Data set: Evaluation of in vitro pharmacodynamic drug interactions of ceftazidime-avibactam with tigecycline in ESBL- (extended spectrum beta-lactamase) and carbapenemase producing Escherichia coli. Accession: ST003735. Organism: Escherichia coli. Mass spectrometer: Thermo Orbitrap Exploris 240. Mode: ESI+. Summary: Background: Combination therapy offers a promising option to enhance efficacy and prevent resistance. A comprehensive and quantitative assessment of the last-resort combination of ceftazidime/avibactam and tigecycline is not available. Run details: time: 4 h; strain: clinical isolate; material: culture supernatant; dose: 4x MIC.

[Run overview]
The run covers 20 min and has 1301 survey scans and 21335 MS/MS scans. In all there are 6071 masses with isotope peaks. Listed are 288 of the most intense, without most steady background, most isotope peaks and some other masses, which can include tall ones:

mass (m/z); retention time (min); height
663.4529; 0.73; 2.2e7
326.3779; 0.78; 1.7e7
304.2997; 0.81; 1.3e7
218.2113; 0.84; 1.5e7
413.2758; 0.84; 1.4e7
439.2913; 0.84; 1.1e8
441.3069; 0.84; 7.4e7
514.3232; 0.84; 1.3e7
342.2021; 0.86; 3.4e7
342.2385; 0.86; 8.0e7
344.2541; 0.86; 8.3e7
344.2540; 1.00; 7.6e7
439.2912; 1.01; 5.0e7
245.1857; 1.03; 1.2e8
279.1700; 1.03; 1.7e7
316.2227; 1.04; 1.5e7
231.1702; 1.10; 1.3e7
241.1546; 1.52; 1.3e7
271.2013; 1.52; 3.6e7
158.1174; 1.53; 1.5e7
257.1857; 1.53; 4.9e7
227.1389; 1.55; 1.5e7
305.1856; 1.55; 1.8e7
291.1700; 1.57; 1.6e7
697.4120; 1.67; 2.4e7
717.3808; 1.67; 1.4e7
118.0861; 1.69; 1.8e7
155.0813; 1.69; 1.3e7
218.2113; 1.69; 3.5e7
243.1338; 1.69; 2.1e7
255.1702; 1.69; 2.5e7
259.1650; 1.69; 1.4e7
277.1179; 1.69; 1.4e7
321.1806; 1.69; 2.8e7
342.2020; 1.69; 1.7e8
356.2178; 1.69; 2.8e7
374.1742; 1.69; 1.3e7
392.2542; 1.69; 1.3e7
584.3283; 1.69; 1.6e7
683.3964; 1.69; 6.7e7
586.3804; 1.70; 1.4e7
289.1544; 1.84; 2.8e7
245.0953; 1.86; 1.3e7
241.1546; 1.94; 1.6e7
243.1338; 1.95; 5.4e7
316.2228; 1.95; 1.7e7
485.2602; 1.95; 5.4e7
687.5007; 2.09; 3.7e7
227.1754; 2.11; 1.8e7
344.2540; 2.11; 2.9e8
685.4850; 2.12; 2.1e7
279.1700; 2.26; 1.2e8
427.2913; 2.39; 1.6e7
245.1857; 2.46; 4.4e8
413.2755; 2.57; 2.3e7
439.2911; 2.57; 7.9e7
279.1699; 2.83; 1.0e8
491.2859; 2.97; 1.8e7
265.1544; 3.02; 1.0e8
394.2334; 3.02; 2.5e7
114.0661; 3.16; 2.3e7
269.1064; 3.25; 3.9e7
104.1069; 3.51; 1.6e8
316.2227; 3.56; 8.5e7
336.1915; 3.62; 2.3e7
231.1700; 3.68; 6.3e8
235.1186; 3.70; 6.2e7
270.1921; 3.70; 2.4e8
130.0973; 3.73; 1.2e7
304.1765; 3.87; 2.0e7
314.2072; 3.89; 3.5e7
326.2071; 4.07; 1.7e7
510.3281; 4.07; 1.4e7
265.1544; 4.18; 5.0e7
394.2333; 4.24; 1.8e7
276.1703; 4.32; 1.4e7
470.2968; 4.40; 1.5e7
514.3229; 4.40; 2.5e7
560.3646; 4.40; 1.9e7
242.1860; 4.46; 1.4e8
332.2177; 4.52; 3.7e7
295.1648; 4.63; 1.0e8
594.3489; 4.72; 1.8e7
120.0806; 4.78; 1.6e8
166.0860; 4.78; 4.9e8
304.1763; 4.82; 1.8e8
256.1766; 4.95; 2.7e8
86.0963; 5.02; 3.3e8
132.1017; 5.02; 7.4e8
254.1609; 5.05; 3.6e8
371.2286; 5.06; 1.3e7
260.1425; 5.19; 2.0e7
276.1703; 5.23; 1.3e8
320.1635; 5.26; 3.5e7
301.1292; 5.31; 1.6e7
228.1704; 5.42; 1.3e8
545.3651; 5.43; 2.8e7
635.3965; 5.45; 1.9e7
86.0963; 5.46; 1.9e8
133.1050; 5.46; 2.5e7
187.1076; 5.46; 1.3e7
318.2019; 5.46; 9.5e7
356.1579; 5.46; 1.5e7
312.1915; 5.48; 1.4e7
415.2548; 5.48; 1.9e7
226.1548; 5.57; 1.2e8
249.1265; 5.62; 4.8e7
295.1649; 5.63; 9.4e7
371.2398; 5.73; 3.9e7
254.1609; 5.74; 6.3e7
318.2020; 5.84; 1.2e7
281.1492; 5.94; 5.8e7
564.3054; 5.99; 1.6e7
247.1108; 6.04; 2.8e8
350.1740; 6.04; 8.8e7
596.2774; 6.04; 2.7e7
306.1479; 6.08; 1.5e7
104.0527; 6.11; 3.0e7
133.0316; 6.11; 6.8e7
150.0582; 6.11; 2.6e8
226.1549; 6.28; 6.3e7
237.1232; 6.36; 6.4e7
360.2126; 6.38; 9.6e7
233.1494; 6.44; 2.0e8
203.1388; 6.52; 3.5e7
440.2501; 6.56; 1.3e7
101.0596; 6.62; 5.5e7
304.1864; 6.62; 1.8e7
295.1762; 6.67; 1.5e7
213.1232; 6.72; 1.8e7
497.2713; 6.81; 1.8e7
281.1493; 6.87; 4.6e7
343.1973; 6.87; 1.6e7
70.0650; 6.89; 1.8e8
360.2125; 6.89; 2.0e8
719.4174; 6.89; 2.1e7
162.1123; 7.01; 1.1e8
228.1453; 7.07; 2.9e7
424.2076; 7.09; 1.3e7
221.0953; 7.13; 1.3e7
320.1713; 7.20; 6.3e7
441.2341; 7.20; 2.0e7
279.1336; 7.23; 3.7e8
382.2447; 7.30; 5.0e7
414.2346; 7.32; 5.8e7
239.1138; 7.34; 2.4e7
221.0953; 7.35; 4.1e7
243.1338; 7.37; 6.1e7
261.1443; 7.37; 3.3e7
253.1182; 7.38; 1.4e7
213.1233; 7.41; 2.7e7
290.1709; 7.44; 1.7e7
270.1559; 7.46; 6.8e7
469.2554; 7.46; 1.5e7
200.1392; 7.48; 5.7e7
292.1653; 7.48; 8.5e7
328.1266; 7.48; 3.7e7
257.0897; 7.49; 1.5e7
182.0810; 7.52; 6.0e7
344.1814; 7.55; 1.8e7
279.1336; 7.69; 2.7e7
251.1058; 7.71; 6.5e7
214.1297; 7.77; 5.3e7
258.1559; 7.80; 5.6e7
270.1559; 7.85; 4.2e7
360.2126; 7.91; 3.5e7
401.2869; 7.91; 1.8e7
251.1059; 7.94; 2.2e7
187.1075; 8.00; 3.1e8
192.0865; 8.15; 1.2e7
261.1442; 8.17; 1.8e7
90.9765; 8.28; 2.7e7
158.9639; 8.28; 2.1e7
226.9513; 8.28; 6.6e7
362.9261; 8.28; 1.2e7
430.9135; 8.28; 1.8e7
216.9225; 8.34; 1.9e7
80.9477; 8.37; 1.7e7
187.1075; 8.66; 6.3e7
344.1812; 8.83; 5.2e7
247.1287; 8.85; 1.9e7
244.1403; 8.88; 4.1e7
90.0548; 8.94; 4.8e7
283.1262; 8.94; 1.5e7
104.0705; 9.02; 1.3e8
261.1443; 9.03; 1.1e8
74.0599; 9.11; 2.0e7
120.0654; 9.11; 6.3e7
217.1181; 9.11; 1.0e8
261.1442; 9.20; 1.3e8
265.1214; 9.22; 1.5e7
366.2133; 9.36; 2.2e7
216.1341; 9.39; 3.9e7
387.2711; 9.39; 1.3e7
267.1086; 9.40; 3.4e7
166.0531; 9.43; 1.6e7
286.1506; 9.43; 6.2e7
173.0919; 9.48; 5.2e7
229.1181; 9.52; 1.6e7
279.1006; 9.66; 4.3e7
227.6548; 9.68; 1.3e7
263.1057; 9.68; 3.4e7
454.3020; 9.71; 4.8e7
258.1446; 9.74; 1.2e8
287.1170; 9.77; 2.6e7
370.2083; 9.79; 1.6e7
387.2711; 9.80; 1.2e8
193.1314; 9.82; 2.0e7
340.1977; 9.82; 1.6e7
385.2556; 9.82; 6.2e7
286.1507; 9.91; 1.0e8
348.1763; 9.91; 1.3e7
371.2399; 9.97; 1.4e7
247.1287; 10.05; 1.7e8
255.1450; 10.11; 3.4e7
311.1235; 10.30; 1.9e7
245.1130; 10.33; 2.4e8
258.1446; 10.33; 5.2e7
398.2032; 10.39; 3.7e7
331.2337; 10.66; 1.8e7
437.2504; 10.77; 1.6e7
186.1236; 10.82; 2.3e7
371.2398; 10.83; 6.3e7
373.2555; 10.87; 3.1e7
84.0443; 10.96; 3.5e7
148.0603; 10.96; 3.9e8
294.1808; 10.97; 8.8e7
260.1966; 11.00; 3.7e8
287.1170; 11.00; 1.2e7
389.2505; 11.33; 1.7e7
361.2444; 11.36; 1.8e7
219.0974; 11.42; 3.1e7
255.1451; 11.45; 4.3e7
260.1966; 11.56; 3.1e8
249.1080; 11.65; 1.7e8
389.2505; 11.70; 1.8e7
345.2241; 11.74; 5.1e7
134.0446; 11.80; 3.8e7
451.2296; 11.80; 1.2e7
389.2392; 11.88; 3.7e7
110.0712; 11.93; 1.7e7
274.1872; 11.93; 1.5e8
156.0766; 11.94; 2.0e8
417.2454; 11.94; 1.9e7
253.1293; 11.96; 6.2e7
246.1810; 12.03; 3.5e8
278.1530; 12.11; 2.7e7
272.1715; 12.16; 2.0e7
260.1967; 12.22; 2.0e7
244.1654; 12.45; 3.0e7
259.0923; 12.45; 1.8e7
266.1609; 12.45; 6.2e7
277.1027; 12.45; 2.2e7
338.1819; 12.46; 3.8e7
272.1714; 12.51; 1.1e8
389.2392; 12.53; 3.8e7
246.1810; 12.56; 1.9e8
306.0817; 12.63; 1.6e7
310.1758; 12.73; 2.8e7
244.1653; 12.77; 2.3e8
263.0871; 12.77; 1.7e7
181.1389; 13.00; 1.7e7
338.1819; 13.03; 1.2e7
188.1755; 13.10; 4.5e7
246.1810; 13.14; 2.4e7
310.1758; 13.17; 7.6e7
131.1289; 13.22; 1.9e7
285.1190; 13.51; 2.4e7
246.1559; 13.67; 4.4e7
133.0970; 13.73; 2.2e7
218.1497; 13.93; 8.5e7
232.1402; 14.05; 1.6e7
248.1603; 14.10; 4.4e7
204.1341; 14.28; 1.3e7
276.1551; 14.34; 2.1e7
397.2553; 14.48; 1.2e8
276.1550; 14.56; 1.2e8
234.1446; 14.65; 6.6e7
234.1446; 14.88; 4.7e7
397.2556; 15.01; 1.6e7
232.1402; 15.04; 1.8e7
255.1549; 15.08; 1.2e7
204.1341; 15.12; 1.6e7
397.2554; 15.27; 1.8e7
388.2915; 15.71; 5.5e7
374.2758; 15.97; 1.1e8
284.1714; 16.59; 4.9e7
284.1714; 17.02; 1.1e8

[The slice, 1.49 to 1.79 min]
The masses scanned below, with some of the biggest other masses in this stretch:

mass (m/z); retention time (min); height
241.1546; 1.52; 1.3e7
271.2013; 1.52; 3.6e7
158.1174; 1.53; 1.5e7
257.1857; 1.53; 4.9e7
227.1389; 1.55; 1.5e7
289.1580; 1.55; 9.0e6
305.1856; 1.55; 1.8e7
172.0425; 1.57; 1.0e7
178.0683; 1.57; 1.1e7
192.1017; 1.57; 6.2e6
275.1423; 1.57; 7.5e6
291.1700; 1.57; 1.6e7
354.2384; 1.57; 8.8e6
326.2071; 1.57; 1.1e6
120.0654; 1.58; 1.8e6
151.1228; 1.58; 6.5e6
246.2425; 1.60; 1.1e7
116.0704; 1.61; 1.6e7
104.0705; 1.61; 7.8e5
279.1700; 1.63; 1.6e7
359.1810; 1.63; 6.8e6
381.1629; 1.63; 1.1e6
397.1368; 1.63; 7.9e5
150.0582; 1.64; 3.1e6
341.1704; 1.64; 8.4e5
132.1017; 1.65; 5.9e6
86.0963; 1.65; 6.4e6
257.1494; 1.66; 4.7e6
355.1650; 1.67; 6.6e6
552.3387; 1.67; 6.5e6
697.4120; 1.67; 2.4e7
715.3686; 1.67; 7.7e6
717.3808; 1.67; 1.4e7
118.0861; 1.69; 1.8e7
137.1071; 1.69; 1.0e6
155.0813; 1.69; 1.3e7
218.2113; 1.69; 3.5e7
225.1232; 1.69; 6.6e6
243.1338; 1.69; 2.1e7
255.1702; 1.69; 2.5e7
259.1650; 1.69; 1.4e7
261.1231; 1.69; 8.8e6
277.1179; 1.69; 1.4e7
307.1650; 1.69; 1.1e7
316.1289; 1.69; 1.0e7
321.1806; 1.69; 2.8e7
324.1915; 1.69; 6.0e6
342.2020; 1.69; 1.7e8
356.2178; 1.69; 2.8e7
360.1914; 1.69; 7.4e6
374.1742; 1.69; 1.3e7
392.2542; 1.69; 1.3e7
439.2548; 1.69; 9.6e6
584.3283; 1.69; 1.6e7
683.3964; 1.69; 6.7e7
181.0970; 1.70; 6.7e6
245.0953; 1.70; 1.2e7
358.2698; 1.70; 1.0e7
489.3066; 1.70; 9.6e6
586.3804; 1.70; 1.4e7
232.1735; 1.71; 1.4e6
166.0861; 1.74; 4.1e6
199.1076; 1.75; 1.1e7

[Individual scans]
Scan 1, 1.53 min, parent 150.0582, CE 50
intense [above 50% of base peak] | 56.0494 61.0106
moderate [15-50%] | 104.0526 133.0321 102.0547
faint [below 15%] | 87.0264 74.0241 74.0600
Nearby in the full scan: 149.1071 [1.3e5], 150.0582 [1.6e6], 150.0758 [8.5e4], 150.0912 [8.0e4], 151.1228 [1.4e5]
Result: Assigned ions: 104.0526 C4H10NS+, 61.0106 C2H5S+, 56.0494 C3H6N+. Putatively Methionine (C5H11NO2S, [M+H]+): CSCCC(N)C(=O)O. Compound class: Carboxylic acids and derivatives.

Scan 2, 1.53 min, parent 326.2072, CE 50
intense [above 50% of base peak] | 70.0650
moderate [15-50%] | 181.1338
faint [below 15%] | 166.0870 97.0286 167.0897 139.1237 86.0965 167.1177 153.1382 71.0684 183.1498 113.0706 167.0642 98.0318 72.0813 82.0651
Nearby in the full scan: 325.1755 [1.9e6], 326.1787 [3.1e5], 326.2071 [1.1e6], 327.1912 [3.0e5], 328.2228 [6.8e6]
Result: Assigned ions: 181.1338 C10H17N2O+, 166.0870 C9H12NO2+, 97.0286 C5H5O2+, 70.0650 C4H8N+. Likely formula C16H27N3O4 ([M+H]+, ion C16H28N3O4+).

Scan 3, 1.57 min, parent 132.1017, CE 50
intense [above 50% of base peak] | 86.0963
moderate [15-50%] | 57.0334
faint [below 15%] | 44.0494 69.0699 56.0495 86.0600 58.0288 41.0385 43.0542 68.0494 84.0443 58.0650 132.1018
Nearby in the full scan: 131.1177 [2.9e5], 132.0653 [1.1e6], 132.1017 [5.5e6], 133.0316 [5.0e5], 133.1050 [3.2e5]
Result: Peaks explained: 86.0963 C5H12N+, 44.0494 C2H6N+. Tentative: Leucine (C6H13NO2, [M+H]+), CC(C)CC(N)C(=O)O, or a close isomer. The spectrum does not separate it from Norleucine (CCCCC(N)C(=O)O). Compound class: Organic acids and derivatives / Carboxylic acids and derivatives.

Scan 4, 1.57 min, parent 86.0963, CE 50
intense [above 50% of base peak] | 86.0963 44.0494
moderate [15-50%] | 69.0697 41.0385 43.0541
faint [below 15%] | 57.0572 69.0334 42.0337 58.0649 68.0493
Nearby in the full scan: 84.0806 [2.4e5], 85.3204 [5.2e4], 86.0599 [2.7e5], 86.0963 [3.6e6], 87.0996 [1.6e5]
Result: Assigned ions: 69.0697 C5H9+, 44.0494 C2H6N+. The ion is C5H12N+. Possibly formed in the source.

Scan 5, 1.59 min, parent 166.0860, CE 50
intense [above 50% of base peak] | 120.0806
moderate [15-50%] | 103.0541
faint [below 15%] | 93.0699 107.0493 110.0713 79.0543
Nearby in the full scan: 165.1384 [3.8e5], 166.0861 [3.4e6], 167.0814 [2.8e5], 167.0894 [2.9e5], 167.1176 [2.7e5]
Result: Fragments: 120.0806 C8H10N+, 103.0541 C8H7+, 93.0699 C7H9+. Level 2: Phenylalanine | C9H11NO2 | [M+H]+ | NC(Cc1ccccc1)C(=O)O

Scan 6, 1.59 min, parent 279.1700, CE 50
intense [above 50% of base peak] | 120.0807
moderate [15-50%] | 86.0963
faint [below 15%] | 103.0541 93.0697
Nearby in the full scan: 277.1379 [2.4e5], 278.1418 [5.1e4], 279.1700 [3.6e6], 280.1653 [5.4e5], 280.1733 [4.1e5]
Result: Assigned product ions: 120.0807 C8H10N+, 103.0541 C8H7+, 86.0963 C5H12N+. [M+H]+ of C15H22N2O3; a weak lead is H-Phe-Leu-OH, CC(C)CC(NC(=O)C(N)Cc1ccccc1)C(=O)O or something close to it. Class: Carboxylic acids and derivatives.

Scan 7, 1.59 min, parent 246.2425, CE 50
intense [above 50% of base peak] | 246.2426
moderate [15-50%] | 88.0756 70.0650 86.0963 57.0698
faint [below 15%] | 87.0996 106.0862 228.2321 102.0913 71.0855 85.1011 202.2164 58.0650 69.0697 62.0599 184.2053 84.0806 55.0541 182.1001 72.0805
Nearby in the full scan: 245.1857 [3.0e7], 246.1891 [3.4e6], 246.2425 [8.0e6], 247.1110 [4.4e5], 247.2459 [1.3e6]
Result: Assigned product ions: 228.2321 C14H30NO+, 71.0855 C5H11+, 57.0698 C4H9+. The ion is C14H32NO2+. Class: Fatty Acyls.

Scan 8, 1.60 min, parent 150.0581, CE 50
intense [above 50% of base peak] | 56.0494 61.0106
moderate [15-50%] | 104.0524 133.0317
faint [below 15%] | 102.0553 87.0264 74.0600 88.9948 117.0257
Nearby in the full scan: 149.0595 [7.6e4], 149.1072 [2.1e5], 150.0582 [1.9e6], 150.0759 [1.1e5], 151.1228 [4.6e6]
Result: Assigned ions: 133.0317 C5H9O2S+, 104.0524 C4H10NS+, 102.0553 C4H8NO2+, 87.0264 C4H7S+, 61.0106 C2H5S+, 56.0494 C3H6N+. C5H11NO2S, seen as [M+H]+. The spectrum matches Methionine, CSCCC(N)C(=O)O (MSI level 2).

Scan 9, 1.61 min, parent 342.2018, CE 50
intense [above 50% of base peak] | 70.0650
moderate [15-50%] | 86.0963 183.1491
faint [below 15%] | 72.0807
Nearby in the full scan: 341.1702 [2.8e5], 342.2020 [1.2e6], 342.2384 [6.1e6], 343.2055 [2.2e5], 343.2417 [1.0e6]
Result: Assigned ions: 183.1491 C10H19N2O+, 86.0963 C5H12N+, 70.0650 C4H8N+. Likely formula C16H27N3O5 ([M+H]+, ion C16H28N3O5+).

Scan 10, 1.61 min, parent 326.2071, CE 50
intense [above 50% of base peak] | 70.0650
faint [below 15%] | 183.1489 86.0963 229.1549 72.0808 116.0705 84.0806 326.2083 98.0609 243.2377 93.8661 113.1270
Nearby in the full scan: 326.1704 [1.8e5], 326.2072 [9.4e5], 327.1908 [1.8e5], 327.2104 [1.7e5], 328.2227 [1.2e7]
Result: Peaks explained: 183.1489 C10H19N2O+, 70.0650 C4H8N+. Likely formula C16H27N3O4 ([M+H]+, ion C16H28N3O4+).
Chance of each structure for C16H27N3O4 [M+H]+: Pro-Ile-Pro, CCC(C)C(NC(=O)C1CCCN1)C(=O)N1CCCC1C(=O)O 16% | Ile-Pro-Pro, CCC(C)C(N)C(=O)N1CCCC1C(=O)N1CCCC1C(=O)O 8% | Pro-Leu-Pro, CC(C)CC(NC(=O)C1CCCN1)C(=O)N1CCCC1C(=O)O 7% | something else 69%

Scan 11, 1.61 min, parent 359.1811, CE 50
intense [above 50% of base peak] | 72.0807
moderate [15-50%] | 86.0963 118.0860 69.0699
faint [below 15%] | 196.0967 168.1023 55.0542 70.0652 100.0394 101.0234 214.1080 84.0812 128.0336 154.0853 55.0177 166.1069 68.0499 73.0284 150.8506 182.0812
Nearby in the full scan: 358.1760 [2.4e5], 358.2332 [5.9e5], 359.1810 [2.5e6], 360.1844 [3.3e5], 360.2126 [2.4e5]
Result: Assigned ions: 196.0967 C10H14NO3+, 168.1023 C9H14NO2+, 118.0860 C5H12NO2+, 86.0963 C5H12N+, 72.0807 C4H10N+, 69.0699 C5H9+. Likely formula C16H26N2O7 ([M+H]+, ion C16H27N2O7+). Class: Carboxylic acids and derivatives.
Chance of each structure for C16H26N2O7 [M+H]+: CCC(C)C(NC(=O)C(=O)CCC(=O)O)C(=O)NC(C(=O)O)C(C)C (in silico) 22% | something else 78%

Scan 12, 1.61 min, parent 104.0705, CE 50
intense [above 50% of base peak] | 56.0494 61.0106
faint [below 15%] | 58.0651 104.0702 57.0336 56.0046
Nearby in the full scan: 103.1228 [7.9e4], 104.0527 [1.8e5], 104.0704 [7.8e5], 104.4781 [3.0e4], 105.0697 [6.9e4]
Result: Assigned ions: 58.0651 C3H8N+, 57.0336 C3H5O+, 56.0494 C3H6N+. Likely formula C4H9NO2 ([M+H]+, ion C4H10NO2+).
Chance of each structure for C4H9NO2 [M+H]+: (3-aminooxetan-3-yl)methanol, NC1(CO)COC1 11% | something else 89%

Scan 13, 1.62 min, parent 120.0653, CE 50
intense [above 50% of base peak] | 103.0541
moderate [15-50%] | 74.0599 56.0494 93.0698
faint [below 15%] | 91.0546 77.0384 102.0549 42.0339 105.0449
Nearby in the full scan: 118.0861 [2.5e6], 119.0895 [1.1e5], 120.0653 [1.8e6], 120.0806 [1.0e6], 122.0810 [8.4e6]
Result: Peaks explained: 102.0549 C4H8NO2+, 74.0599 C3H8NO+, 56.0494 C3H6N+. The ion is C4H10NO3+.

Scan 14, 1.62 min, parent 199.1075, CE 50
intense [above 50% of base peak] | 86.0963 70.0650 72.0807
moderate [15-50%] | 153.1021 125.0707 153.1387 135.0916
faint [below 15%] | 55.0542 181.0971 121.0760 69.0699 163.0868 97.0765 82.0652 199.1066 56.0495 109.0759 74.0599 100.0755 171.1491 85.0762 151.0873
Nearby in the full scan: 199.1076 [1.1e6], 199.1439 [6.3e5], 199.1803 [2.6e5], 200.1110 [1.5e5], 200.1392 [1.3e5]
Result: Assigned ions: 86.0963 C5H12N+, 70.0650 C4H8N+. Likely formula C9H14N2O3 ([M+H]+, ion C9H15N2O3+).

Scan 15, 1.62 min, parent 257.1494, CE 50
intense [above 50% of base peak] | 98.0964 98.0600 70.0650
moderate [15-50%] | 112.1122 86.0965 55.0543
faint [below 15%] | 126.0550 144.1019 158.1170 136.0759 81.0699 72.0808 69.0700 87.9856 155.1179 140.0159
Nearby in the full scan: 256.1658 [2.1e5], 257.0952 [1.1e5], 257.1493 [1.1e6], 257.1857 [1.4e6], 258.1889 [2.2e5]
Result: Assigned product ions: 112.1122 C7H14N+, 98.0964 C6H12N+, 98.0600 C5H8NO+, 70.0650 C4H8N+. The ion is C12H21N2O4+.

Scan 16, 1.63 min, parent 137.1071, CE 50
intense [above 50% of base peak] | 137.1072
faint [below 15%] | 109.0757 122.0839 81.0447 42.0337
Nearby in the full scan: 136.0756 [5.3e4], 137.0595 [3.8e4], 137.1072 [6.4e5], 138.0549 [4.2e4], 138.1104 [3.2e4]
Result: Assigned ions: 109.0757 C6H9N2+, 81.0447 C4H5N2+. Likely formula C8H12N2 ([M+H]+, ion C8H13N2+).
Chance of each structure for C8H12N2 [M+H]+: 2-ethyl-3,5-dimethylpyrazine, CCc1ncc(C)nc1C 11% | 3-Ethyl-2,5-dimethylpyrazine, CCc1nc(C)cnc1C 10% | 2,3-Diethylpyrazine, CCc1nccnc1CC 5% | something else 74%

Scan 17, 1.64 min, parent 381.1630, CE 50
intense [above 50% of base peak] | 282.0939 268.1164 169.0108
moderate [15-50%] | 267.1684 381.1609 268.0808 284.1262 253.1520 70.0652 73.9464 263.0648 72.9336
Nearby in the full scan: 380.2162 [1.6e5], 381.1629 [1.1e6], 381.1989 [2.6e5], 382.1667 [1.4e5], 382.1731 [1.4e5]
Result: Elutes with scan 11, and the two masses fit one molecule, C16H26N2O7, as [M+H]+ there and [M+Na]+ here. The ion is then C16H26N2NaO7+.
Chance of each structure for C16H26N2O7 [M+Na]+: CC(C)CC(NC(=O)C(=O)CCC(=O)O)C(=O)NC(C(=O)O)C(C)C (in silico) 12% | CCC(C)C(NC(=O)C(=O)CCC(=O)O)C(=O)NC(C(=O)O)C(C)C (in silico) 6% | something else 82%

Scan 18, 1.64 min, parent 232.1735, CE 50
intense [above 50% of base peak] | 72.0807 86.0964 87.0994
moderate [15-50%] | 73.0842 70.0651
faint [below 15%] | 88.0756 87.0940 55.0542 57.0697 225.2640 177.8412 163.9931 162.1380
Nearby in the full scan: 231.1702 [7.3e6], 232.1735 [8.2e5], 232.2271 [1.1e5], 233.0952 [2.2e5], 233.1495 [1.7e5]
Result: [M+H]+ of C11H22N2O3; a weak lead is ValylIsoleucine, CCC(C)C(NC(=O)C(N)C(C)C)C(=O)O or something close to it. The selected precursor is its M+1 isotope peak.

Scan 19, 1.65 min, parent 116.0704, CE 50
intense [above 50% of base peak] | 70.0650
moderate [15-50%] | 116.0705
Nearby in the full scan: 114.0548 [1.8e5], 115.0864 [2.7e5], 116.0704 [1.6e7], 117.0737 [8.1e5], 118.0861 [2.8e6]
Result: Likely formula C5H9NO2 ([M+H]+, ion C5H10NO2+). A better scan would help confirm this.
Chance of each structure for C5H9NO2 [M+H]+: Proline, O=C(O)C1CCCN1 33% | something else 67%

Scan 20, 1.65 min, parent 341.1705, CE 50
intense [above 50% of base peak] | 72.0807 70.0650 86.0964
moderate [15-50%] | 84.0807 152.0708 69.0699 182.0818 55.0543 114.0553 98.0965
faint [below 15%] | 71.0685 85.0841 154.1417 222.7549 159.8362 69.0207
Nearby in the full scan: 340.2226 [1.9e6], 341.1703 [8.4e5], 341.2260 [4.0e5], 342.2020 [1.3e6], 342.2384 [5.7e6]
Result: Peaks explained: 72.0807 C4H10N+, 70.0650 C4H8N+. Tentative composition C16H25N2O6+.

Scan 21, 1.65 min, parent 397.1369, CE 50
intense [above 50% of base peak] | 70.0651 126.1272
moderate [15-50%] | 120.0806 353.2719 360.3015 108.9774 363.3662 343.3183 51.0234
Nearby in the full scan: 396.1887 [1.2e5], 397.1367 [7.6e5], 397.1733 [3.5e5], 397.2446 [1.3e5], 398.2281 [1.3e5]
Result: Appears at about the same time as scan 11, and the two masses fit one molecule, C16H26N2O7, as [M+H]+ there and [M+K]+ here. That would make the ion C16H26KN2O7+.

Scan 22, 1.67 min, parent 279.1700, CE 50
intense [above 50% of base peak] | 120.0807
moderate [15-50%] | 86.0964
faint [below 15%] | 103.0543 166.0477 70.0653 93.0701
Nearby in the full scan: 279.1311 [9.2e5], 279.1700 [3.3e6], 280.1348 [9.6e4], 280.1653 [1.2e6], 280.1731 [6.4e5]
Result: Assigned product ions: 120.0807 C8H10N+, 103.0543 C8H7+, 86.0964 C5H12N+. [M+H]+ of C15H22N2O3; a weak lead is H-Phe-Leu-OH, CC(C)CC(NC(=O)C(N)Cc1ccccc1)C(=O)O or something close to it. Class: Carboxylic acids and derivatives.

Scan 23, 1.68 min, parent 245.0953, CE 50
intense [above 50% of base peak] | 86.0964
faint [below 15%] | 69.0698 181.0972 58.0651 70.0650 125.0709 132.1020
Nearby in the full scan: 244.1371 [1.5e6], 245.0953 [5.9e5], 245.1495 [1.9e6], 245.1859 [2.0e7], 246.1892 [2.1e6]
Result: Assigned product ions: 181.0972 C9H13N2O2+, 86.0964 C5H12N+, 69.0698 C5H9+. Likely formula C10H16N2O3S ([M+H]+, ion C10H17N2O3S+). The spectrum may be mixed.
Chance of each structure for C10H16N2O3S [M+H]+: Cyclo(L-Pro-OMet), C[S+]([O-])CCC1NC(=O)C2CCCN2C1=O 15% | something else 85%

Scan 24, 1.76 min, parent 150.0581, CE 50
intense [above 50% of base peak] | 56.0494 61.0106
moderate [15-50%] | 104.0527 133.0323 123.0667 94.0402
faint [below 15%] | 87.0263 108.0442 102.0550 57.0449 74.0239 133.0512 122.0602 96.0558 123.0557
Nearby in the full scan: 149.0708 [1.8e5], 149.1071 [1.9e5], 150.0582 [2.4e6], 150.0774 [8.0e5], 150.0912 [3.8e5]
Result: Assigned product ions: 104.0527 C4H10NS+, 61.0106 C2H5S+, 56.0494 C3H6N+. [M+H]+ of C5H11NO2S, probably Methionine, CSCCC(N)C(=O)O. Class: Carboxylic acids and derivatives.
Chance of each structure for C5H11NO2S [M+H]+: Methionine, CSCCC(N)C(=O)O 89% | something else 11%

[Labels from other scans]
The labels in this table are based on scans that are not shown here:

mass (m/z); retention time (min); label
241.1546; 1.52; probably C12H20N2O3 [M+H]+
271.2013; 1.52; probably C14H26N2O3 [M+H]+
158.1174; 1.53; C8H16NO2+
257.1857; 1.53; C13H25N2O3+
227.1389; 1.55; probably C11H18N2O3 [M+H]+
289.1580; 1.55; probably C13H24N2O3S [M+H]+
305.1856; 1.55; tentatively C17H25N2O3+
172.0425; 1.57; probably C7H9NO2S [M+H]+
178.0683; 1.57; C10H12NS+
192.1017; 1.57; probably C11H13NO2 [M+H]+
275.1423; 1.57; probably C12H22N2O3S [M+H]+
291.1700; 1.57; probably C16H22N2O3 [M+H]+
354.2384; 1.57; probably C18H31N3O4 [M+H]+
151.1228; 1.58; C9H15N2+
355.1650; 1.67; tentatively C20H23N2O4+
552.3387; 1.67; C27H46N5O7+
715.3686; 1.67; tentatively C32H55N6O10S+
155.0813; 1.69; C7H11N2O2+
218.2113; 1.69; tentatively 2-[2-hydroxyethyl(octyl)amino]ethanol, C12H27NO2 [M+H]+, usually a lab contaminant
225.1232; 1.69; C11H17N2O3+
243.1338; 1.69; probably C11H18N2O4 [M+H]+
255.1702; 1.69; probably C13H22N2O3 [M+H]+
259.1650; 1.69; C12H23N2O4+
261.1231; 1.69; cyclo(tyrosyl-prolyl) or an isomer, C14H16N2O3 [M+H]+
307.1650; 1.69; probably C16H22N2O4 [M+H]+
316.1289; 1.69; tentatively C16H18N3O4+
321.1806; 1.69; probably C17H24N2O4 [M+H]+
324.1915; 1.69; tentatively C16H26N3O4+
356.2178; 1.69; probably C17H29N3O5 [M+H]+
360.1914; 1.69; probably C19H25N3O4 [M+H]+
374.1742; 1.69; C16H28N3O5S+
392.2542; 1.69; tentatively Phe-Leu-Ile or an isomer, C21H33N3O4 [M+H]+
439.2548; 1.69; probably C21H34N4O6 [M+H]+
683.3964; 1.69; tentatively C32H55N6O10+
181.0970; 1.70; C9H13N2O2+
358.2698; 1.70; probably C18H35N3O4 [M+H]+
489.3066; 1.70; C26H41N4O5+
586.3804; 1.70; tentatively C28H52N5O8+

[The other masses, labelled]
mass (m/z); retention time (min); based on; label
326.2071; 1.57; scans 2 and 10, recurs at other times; probably C16H27N3O4 [M+H]+ (perhaps background, or a peak's tail)
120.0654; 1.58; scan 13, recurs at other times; probably C4H10NO3+ (perhaps background, or a peak's tail)
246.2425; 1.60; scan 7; C14H32NO2+
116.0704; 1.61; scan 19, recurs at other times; probably C5H9NO2 [M+H]+ (perhaps background, or a peak's tail)
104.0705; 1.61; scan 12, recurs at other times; probably C4H9NO2 [M+H]+ (perhaps background, or a peak's tail)
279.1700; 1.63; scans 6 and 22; tentatively H-Phe-Leu-OH or an isomer, C15H22N2O3 [M+H]+
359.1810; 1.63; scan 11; probably C16H26N2O7 [M+H]+
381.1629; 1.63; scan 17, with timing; probably [M+Na]+ of the molecule that gives 359.1810 (C16H26N2O7)
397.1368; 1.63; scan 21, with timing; probably [M+K]+ of the molecule that gives 359.1810 (C16H26N2O7)
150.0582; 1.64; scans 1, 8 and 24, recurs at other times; putatively Methionine, C5H11NO2S [M+H]+ (perhaps background, or a peak's tail)
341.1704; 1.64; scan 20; tentatively C16H25N2O6+
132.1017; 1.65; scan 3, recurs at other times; tentatively Leucine or an isomer, C6H13NO2 [M+H]+ (perhaps background, or a peak's tail)
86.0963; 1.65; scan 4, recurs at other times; C5H12N+ (perhaps background, or a peak's tail)
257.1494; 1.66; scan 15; C12H21N2O4+
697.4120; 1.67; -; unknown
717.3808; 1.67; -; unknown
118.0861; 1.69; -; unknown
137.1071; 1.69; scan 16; probably C8H12N2 [M+H]+
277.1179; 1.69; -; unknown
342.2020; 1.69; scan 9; probably C16H27N3O5 [M+H]+
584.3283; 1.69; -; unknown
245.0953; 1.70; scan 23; probably C10H16N2O3S [M+H]+ (the spectrum may be mixed)
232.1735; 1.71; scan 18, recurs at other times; perhaps an isotope peak of C11H23N2O3+ (perhaps background, or a peak's tail)
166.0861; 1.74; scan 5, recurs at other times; putatively Phenylalanine, C9H11NO2 [M+H]+ (perhaps background, or a peak's tail)
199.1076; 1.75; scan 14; probably C9H14N2O3 [M+H]+

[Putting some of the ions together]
- At 1.63 min, 3 masses probably come from one molecule, C16H26N2O7: 359.1810 [M+H]+, 381.1629 [M+Na]+ and 397.1368 [M+K]+.